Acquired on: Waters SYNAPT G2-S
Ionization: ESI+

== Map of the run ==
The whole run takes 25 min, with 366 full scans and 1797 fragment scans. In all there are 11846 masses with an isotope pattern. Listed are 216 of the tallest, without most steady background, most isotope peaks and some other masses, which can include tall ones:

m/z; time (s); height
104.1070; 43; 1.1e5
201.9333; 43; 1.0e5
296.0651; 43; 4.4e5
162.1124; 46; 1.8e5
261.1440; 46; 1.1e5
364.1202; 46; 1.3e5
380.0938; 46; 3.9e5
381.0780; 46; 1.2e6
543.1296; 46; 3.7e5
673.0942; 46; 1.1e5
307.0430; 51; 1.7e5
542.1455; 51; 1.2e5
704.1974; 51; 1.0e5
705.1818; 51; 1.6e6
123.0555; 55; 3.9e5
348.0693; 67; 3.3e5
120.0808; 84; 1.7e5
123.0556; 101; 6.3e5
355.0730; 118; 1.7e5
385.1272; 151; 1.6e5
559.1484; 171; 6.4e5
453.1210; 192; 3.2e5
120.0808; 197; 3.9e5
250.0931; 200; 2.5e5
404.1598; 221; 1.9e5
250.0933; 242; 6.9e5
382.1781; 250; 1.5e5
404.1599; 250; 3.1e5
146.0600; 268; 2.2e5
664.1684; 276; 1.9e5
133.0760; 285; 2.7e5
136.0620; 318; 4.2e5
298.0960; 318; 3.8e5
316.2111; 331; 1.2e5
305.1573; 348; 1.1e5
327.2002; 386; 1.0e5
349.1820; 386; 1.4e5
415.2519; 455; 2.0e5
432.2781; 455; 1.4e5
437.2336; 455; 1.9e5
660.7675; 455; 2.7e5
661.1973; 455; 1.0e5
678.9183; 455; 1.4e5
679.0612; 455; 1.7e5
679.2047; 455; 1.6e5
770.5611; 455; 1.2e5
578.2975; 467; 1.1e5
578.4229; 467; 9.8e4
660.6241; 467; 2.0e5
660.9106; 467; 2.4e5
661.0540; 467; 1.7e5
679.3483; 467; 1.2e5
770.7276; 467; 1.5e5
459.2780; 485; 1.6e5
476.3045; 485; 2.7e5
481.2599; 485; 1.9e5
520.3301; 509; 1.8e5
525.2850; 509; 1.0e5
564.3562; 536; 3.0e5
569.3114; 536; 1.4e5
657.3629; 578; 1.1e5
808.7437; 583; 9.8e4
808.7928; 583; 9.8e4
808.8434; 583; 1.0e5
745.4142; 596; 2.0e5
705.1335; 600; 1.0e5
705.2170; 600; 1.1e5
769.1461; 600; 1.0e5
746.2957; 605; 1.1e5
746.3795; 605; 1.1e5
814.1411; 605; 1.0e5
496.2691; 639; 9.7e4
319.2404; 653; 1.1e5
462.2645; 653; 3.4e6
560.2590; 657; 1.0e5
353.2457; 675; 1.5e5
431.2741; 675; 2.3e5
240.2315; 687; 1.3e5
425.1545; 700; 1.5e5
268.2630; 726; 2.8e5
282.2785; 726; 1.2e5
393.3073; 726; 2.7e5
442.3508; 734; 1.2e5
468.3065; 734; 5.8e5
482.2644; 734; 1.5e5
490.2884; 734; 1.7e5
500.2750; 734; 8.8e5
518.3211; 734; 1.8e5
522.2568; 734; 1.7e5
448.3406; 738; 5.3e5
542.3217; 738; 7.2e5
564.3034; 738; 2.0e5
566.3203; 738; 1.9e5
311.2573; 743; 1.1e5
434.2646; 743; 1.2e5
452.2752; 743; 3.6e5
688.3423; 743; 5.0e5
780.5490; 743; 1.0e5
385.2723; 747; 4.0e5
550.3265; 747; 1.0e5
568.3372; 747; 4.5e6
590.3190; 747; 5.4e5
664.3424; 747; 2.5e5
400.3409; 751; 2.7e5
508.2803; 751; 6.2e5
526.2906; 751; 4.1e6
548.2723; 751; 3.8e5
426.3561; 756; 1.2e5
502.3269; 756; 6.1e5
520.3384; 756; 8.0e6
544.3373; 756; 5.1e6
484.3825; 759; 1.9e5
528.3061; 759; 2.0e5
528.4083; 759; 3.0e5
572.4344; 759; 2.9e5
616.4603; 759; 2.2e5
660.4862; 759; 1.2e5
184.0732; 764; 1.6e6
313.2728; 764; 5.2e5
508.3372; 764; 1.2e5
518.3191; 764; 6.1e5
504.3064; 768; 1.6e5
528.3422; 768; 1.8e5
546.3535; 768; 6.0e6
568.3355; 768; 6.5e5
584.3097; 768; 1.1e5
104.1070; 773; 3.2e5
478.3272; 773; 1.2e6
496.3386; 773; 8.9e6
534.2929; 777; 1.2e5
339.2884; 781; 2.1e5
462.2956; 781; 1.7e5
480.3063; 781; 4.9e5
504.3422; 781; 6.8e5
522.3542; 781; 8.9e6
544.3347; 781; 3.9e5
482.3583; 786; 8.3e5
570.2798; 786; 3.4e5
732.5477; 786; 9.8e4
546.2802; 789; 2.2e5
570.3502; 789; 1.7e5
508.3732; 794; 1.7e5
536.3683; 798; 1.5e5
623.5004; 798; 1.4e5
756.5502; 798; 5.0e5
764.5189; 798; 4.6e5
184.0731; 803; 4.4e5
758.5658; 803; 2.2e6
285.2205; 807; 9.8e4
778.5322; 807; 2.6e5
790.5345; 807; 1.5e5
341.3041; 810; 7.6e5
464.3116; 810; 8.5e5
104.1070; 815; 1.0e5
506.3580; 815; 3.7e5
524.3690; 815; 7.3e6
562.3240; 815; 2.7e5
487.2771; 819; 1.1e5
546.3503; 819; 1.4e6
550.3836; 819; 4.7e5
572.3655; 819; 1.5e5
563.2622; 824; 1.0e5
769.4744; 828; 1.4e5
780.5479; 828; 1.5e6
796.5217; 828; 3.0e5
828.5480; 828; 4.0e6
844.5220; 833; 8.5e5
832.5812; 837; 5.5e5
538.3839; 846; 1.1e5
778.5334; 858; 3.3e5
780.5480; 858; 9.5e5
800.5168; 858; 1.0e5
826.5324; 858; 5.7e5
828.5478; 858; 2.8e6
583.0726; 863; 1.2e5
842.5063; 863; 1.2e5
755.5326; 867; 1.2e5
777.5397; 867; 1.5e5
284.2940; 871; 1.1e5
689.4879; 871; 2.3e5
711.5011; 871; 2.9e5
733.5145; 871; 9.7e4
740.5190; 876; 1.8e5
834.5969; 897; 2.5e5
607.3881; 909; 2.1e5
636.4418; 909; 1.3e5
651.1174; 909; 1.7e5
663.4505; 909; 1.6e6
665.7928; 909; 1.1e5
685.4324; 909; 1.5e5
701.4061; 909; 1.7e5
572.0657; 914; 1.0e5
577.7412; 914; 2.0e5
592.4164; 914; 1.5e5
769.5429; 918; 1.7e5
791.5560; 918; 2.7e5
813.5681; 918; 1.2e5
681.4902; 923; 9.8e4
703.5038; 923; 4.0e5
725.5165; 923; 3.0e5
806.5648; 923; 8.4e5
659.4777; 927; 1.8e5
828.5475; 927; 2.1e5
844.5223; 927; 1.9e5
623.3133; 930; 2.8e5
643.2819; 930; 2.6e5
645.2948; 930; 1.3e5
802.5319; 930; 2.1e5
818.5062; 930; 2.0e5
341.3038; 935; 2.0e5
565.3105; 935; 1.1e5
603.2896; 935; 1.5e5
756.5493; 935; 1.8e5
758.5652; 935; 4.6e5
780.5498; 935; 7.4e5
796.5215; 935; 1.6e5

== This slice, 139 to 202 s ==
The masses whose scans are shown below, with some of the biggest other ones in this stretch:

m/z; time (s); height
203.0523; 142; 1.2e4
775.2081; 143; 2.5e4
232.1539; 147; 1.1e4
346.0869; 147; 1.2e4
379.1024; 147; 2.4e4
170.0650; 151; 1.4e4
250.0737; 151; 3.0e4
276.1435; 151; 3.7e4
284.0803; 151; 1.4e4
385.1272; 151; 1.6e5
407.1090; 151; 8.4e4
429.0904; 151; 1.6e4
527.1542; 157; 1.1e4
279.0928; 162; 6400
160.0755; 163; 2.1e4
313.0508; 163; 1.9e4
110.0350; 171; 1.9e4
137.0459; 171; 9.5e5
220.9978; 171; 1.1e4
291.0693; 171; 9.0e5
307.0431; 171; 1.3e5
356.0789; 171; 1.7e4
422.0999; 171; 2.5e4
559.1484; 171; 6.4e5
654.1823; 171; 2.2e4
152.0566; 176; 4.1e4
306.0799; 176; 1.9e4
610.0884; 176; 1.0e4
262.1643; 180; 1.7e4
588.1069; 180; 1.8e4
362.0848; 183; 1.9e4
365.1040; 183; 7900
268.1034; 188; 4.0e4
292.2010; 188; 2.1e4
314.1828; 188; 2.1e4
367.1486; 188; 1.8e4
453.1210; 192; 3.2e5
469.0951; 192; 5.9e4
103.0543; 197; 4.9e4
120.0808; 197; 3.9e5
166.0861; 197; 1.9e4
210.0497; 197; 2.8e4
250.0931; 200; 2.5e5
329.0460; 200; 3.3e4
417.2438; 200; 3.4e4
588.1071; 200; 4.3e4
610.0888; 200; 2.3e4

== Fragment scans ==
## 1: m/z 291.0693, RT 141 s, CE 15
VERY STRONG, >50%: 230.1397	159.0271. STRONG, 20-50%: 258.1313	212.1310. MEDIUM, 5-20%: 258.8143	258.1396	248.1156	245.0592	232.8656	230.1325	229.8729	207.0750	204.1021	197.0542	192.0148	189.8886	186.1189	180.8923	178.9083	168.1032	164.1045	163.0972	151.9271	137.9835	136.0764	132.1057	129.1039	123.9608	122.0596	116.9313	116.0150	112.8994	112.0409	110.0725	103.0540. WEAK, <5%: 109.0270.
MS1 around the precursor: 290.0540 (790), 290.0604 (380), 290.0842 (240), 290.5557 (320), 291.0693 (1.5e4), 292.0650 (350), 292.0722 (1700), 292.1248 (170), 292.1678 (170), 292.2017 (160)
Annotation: Composition C10H12N4NaO5+; not identified further. A better scan would help confirm this. Some main peaks are unassigned, so the spectrum may be mixed.

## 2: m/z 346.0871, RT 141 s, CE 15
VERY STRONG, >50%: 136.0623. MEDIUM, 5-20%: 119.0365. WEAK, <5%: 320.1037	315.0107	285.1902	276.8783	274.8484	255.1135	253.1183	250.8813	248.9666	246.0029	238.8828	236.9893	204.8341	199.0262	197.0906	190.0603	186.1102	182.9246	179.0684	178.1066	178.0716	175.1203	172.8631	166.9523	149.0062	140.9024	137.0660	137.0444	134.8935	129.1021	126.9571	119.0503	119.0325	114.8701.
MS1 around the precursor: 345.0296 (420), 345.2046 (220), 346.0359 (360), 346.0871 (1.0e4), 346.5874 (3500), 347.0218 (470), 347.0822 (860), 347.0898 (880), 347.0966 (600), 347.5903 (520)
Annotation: Reads as multiply charged ion. This ion alone may not settle the call.

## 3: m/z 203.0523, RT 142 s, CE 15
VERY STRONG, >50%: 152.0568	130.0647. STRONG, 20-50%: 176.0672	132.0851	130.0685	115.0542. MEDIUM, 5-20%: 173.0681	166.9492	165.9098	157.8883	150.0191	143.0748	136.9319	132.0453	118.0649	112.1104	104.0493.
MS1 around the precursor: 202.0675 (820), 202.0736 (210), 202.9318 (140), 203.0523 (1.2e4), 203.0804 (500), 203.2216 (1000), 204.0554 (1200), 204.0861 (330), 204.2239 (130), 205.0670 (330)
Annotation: Best ion formula, uncertain: C6H12NaO6+. May be an in-source fragment. Some main peaks are unassigned, so the spectrum may be mixed.

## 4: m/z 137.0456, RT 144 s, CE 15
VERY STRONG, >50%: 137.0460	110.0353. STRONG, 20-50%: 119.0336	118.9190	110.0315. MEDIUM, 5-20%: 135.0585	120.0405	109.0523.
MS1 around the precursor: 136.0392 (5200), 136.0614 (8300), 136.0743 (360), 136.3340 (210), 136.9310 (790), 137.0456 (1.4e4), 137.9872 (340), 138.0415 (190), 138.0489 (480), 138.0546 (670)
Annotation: Best ion formula, uncertain: C5H5N4O+.

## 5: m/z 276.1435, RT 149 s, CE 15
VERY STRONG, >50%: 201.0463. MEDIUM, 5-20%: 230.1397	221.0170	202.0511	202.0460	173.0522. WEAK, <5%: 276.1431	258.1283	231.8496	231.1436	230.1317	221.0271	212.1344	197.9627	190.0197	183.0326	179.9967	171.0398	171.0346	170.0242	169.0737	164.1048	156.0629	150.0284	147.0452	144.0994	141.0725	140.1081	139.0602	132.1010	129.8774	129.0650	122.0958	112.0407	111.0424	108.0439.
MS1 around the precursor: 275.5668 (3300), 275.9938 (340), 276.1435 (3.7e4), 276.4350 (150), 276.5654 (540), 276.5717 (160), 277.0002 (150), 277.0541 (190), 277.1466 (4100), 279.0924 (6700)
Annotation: Best ion formula, uncertain: C12H22NO6+. This spectrum alone may not be enough to confirm it. Some main peaks are unassigned, so the spectrum may be mixed.

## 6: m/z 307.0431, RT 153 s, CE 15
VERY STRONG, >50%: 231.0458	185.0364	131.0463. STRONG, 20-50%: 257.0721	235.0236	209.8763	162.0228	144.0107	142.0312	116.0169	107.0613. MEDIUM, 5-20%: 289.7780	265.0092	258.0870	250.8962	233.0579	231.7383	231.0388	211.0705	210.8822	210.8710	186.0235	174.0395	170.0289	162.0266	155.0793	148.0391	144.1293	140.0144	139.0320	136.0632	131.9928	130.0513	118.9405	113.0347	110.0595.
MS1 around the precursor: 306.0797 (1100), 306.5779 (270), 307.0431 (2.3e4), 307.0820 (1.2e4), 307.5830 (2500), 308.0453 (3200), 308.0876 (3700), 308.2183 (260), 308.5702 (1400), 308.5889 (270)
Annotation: Comes out with scan 1, and the two masses fit one molecule, C10H12N4O5, as [M+Na]+ there and [M+K]+ here. From this scan alone: Fragments with one fitting formula: 113.0347 C4H5N2O2+.

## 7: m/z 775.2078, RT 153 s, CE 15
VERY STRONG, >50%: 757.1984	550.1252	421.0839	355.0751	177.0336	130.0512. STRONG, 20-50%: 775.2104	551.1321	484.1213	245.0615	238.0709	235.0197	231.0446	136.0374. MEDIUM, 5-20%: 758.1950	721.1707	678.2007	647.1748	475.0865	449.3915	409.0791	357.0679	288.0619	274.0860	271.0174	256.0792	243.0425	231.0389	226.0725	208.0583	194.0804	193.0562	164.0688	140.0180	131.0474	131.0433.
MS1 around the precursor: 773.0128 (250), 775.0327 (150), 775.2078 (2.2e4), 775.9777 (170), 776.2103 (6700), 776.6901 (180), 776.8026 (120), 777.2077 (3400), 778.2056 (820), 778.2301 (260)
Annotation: Best ion formula, uncertain: C26H43N6O17S2+.
Peaks: 131.0474: C7H5N3+•; 193.0562: C4H9N4O5+; 194.0804: C10H12NO3+; 208.0583: C6H14N3OS2+; 757.1984: C26H41N6O16S2+ (H2O lost); 775.2104: C26H43N6O17S2+ precursor
Ranked candidates for C26H42N6O17S2 [M+H]+: NC(CCC(=O)NC(CSSCC(NC(=O)CCC(NCC(=O)C(O)C(O)C(O)CO)C(=O)O)C(=O)NCC(=O)O)C(=O)NCC(=O)O)C(=O)O (in silico): 0.17; none of these: 0.83

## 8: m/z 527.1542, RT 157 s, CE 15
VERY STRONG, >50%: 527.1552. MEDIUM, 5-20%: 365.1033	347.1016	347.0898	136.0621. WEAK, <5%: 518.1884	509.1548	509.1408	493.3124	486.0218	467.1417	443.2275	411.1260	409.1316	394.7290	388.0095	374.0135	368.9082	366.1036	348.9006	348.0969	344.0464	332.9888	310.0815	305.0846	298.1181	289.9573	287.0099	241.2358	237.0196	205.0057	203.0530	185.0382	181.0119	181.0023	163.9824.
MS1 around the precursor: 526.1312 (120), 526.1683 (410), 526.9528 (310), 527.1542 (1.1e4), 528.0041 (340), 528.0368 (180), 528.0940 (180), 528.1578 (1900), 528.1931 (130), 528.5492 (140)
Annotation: Best ion formula, uncertain: C18H32NaO16+.

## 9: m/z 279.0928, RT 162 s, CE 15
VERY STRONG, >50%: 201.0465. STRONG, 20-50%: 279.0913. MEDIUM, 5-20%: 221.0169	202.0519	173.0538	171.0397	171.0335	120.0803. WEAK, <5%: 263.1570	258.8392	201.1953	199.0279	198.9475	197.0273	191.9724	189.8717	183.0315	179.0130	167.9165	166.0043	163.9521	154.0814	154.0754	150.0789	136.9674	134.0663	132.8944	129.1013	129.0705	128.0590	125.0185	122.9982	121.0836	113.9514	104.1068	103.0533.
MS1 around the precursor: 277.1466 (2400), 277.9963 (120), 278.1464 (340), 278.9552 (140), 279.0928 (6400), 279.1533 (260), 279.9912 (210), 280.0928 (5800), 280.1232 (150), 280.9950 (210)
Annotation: Likely Triphenylphosphine oxide, O=P(c1ccccc1)(c1ccccc1)c1ccccc1 (C18H15OP, [M+H]+). Class: Benzene and substituted derivatives. A better scan would help confirm this.
Peaks: 201.0465: C12H10OP+ (*P(=O)(c1ccccc1)c1ccccc1); 279.0913: C18H16OP+ precursor
Ranked candidates for C18H15OP [M+H]+: Triphenylphosphine oxide, O=P(c1ccccc1)(c1ccccc1)c1ccccc1: 0.75; none of these: 0.25

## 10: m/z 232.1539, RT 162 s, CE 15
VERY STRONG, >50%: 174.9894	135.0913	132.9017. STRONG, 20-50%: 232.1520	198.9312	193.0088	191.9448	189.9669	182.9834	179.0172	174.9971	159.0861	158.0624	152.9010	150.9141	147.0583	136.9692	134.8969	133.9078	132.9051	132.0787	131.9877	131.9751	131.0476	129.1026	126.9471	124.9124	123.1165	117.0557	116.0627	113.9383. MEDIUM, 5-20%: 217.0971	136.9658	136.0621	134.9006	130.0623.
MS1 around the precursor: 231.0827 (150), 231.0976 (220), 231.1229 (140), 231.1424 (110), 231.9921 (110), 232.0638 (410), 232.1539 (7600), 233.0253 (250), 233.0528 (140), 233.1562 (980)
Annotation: Fragments with one fitting formula: 135.0913 C8H11N2+, 123.1165 C9H15+.

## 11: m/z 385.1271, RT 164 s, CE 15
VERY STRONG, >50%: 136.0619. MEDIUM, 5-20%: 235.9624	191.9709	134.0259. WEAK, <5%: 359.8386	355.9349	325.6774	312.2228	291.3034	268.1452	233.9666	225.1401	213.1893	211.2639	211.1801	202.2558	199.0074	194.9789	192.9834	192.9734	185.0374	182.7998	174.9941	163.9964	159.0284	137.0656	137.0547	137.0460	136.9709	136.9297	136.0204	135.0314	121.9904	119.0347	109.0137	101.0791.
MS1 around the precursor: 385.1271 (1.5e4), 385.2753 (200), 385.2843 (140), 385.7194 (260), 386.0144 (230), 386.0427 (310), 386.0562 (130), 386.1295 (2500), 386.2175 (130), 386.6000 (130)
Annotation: [M+H]+ of C14H20N6O5S; probably S-adenosylhomocysteine, Nc1ncnc2c1ncn2C1OC(CSCCC(N)C(=O)O)C(O)C1O or a near isomer. Class: 5'-deoxyribonucleosides.
Peaks: 136.0619: C5H6N5+; 137.0460: C5H5N4O+; 191.9709: C3H2N3O5S+
Ranked candidates for C14H20N6O5S [M+H]+: S-adenosylhomocysteine, Nc1ncnc2c1ncn2C1OC(CSCCC(N)C(=O)O)C(O)C1O: 0.31; none of these: 0.69

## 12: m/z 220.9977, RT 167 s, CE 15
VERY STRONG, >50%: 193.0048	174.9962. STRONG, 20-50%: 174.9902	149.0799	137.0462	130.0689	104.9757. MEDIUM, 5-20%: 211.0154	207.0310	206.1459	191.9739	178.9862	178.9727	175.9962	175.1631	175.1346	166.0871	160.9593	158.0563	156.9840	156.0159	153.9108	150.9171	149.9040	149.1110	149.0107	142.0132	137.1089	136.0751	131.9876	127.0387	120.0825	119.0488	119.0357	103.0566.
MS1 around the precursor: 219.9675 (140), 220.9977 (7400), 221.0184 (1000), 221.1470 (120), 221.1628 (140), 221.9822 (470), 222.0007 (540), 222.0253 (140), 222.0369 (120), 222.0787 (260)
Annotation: Precursor loses CO to 193.0048. Fragments with one fitting formula: 142.0132 C5H4NO4+.

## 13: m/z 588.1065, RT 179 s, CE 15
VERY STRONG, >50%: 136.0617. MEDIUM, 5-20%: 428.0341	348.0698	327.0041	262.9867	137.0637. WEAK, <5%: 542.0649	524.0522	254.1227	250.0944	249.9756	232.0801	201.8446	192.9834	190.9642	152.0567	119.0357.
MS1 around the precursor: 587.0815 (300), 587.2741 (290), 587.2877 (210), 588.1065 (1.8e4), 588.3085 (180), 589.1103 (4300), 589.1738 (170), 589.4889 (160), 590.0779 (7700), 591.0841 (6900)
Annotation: [M+H]+ of C17H27N5O14P2; a weak lead is CCOC1OC(COP(=O)(O)OP(=O)(O)OCC2OC(n3cnc4c(N)ncnc43)C(O)C2O)C(O)C1O or something close to it. Class: Purine nucleotides.
Peaks: 119.0357: C5H3N4+; 136.0617: C5H6N5+

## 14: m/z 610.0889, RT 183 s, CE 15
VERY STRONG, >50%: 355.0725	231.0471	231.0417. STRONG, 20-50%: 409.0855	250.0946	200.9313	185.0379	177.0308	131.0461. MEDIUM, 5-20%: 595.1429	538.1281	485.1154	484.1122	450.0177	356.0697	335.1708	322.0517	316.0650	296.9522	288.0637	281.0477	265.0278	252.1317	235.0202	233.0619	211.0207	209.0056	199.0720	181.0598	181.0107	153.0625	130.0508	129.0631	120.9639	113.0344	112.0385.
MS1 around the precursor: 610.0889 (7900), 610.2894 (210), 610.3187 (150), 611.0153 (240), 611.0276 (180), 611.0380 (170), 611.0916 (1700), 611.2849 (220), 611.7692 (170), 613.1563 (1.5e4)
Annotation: Elutes with scan 13, and the two masses fit one molecule, C17H27N5O14P2, as [M+H]+ there and [M+Na]+ here. [M+Na]+ of C17H27N5O14P2; a weak lead is CCOC1OC(COP(=O)(O)OP(=O)(O)OCC2OC(n3cnc4c(N)ncnc43)C(O)C2O)C(O)C1O or something close to it. Class: Purine nucleotides. A better scan would help confirm this.
Peaks: 112.0385: C5H6NO2+; 113.0344: C4H5N2O2+; 129.0631: C3H10N2NaO2+; 181.0107: C6H6NaO5+

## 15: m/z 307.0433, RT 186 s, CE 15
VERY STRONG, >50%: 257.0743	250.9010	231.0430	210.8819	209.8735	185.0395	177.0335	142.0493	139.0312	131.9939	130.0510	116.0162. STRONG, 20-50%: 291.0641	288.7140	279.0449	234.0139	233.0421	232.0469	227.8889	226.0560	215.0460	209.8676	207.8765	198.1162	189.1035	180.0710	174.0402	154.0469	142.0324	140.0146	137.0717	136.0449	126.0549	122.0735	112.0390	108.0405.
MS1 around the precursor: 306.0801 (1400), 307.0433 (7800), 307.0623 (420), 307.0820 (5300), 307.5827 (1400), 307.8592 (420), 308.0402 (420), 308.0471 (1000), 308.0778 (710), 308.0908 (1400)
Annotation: This mass peaks at the same time as that of scan 1, and the two masses fit one molecule, C10H12N4O5, as [M+Na]+ there and [M+K]+ here. Going by this scan only: Fragments with one fitting formula: 142.0493 C6H8NO3+, 112.0390 C5H6NO2+. The spectrum may be mixed.

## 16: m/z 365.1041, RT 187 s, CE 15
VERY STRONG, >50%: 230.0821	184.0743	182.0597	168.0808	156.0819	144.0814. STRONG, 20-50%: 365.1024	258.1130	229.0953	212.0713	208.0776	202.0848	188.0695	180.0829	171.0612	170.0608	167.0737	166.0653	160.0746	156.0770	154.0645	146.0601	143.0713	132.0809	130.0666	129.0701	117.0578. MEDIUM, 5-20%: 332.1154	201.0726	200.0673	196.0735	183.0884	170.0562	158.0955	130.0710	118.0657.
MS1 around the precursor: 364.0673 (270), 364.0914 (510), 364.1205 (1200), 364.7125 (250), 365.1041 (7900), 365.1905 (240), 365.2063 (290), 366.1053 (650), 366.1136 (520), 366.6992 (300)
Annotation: Fragments with one fitting formula: 144.0814 C10H10N+, 132.0809 C9H10N+, 129.0701 C10H9+, 118.0657 C8H8N+.

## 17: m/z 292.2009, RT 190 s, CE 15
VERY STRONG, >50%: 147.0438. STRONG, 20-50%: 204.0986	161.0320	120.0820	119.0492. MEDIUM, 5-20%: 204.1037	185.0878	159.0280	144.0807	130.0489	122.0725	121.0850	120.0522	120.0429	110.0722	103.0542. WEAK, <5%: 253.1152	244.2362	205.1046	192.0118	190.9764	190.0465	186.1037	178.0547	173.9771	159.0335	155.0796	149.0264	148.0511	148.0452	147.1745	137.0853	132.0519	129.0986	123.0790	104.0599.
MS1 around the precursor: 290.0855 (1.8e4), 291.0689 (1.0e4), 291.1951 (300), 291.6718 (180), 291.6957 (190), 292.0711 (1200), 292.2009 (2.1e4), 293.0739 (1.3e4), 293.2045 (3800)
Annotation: Best ion formula, uncertain: C16H26N3O2+. A better scan would help confirm this.
Peaks: 103.0542: C8H7+; 110.0722: C5H8N3+; 119.0492: C8H7O+; 144.0807: C10H10N+; 147.0438: C9H7O2+
Ranked candidates for C16H25N3O2 [M+H]+: p-Coumaroyl spermidine, NCCCNCCCCNC(=O)C=Cc1ccc(O)cc1: 0.10; NCCCCNCCCNC(=O)C=Cc1ccc(O)cc1 (in silico): 0.03; none of these: 0.87

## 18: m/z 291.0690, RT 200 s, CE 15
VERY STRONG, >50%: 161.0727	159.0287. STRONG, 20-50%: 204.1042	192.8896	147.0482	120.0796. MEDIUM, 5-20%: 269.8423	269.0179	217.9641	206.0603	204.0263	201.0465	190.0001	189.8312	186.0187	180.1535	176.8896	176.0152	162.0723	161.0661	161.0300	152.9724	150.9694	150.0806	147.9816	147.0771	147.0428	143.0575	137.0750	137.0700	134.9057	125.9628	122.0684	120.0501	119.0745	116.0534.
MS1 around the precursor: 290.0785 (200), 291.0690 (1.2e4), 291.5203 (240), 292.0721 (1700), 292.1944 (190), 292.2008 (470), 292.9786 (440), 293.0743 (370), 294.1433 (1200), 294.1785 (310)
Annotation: Best ion formula, uncertain: C10H12N4NaO5+. This spectrum alone may not be enough to confirm it. Some main peaks are unassigned, so the spectrum may be mixed.

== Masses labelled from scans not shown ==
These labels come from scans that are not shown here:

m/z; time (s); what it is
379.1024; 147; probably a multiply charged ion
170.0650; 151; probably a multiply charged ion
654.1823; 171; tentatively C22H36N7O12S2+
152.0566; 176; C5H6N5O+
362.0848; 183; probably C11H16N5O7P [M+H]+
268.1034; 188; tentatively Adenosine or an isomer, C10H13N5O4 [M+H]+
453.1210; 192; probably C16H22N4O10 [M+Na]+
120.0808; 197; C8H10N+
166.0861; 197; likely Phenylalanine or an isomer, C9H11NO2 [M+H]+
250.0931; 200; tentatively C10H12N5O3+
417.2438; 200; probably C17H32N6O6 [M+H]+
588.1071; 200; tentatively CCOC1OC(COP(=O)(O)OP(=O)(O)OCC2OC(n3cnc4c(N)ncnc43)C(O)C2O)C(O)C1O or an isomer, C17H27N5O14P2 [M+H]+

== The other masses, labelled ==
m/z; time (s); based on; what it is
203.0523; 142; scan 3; tentatively C6H12NaO6+ (the spectrum may be mixed)
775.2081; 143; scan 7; tentatively C26H43N6O17S2+
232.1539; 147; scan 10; unknown
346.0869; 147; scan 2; probably a multiply charged ion
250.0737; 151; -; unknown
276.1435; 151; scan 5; tentatively C12H22NO6+ (the spectrum may be mixed)
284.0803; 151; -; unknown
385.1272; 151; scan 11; likely S-adenosylhomocysteine or an isomer, C14H20N6O5S [M+H]+
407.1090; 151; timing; probably [M+Na]+ of the molecule that gives 385.1272 (likely S-adenosylhomocysteine or an isomer)
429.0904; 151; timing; probably [M+2Na-H]+ of the molecule that gives 385.1272 (likely S-adenosylhomocysteine or an isomer)
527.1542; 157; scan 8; tentatively C18H32NaO16+
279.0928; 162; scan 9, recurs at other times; likely Triphenylphosphine oxide, C18H15OP [M+H]+, usually a lab contaminant (perhaps background, or a peak's tail)
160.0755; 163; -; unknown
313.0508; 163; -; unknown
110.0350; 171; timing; probably an in-source fragment of the molecule that gives 137.0459 (tentatively C5H5N4O+)
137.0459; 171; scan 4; tentatively C5H5N4O+
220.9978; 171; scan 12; unknown
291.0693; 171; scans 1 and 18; probably C10H12N4NaO5+ (the spectrum may be mixed), which with 307.0431 and 559.1484 fits [M+Na]+ of C10H12N4O5
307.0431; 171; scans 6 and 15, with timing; probably [M+K]+ of the molecule that gives 291.0693 (C10H12N4O5)
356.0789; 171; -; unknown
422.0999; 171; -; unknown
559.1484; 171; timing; probably [2M+Na]+ of the molecule that gives 291.0693 (C10H12N4O5)
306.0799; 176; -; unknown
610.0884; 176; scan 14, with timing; probably [M+Na]+ of the molecule that gives 588.1069 (C17H27N5O14P2)
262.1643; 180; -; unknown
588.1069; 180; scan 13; tentatively CCOC1OC(COP(=O)(O)OP(=O)(O)OCC2OC(n3cnc4c(N)ncnc43)C(O)C2O)C(O)C1O or an isomer, C17H27N5O14P2 [M+H]+
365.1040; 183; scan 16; unknown
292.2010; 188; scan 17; tentatively C16H26N3O2+
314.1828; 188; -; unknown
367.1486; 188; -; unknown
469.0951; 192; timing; probably [M+K]+ of the molecule that gives 453.1210 (C16H22N4O10)
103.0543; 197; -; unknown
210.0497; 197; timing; probably [M+2Na-H]+ of the molecule that gives 166.0861 (likely Phenylalanine or an isomer)
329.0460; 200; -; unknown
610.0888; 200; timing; probably [M+Na]+ of the molecule that gives 588.1071 (C17H27N5O14P2)

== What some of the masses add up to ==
- At 151 s, 3 masses probably come from one molecule, likely S-adenosylhomocysteine or an isomer (C14H20N6O5S): 385.1272 [M+H]+, 407.1090 [M+Na]+ and 429.0904 [M+2Na-H]+.
- At 171 s, 3 masses probably come from one molecule, C10H12N4O5: 291.0693 [M+Na]+, 307.0431 [M+K]+ and 559.1484 [2M+Na]+.
- At 180 s, 2 masses probably come from one molecule, tentatively CCOC1OC(COP(=O)(O)OP(=O)(O)OCC2OC(n3cnc4c(N)ncnc43)C(O)C2O)C(O)C1O or an isomer (C17H27N5O14P2): 588.1069 [M+H]+ and 610.0884 [M+Na]+.
- At 192 s, 2 masses probably come from one molecule, C16H22N4O10: 453.1210 [M+Na]+ and 469.0951 [M+K]+.
- At 197 s, 2 masses probably come from one molecule, likely Phenylalanine or an isomer (C9H11NO2): 166.0861 [M+H]+ and 210.0497 [M+2Na-H]+.
- At 200 s, 2 masses probably come from one molecule, tentatively CCOC1OC(COP(=O)(O)OP(=O)(O)OCC2OC(n3cnc4c(N)ncnc43)C(O)C2O)C(O)C1O or an isomer (C17H27N5O14P2): 588.1071 [M+H]+ and 610.0888 [M+Na]+.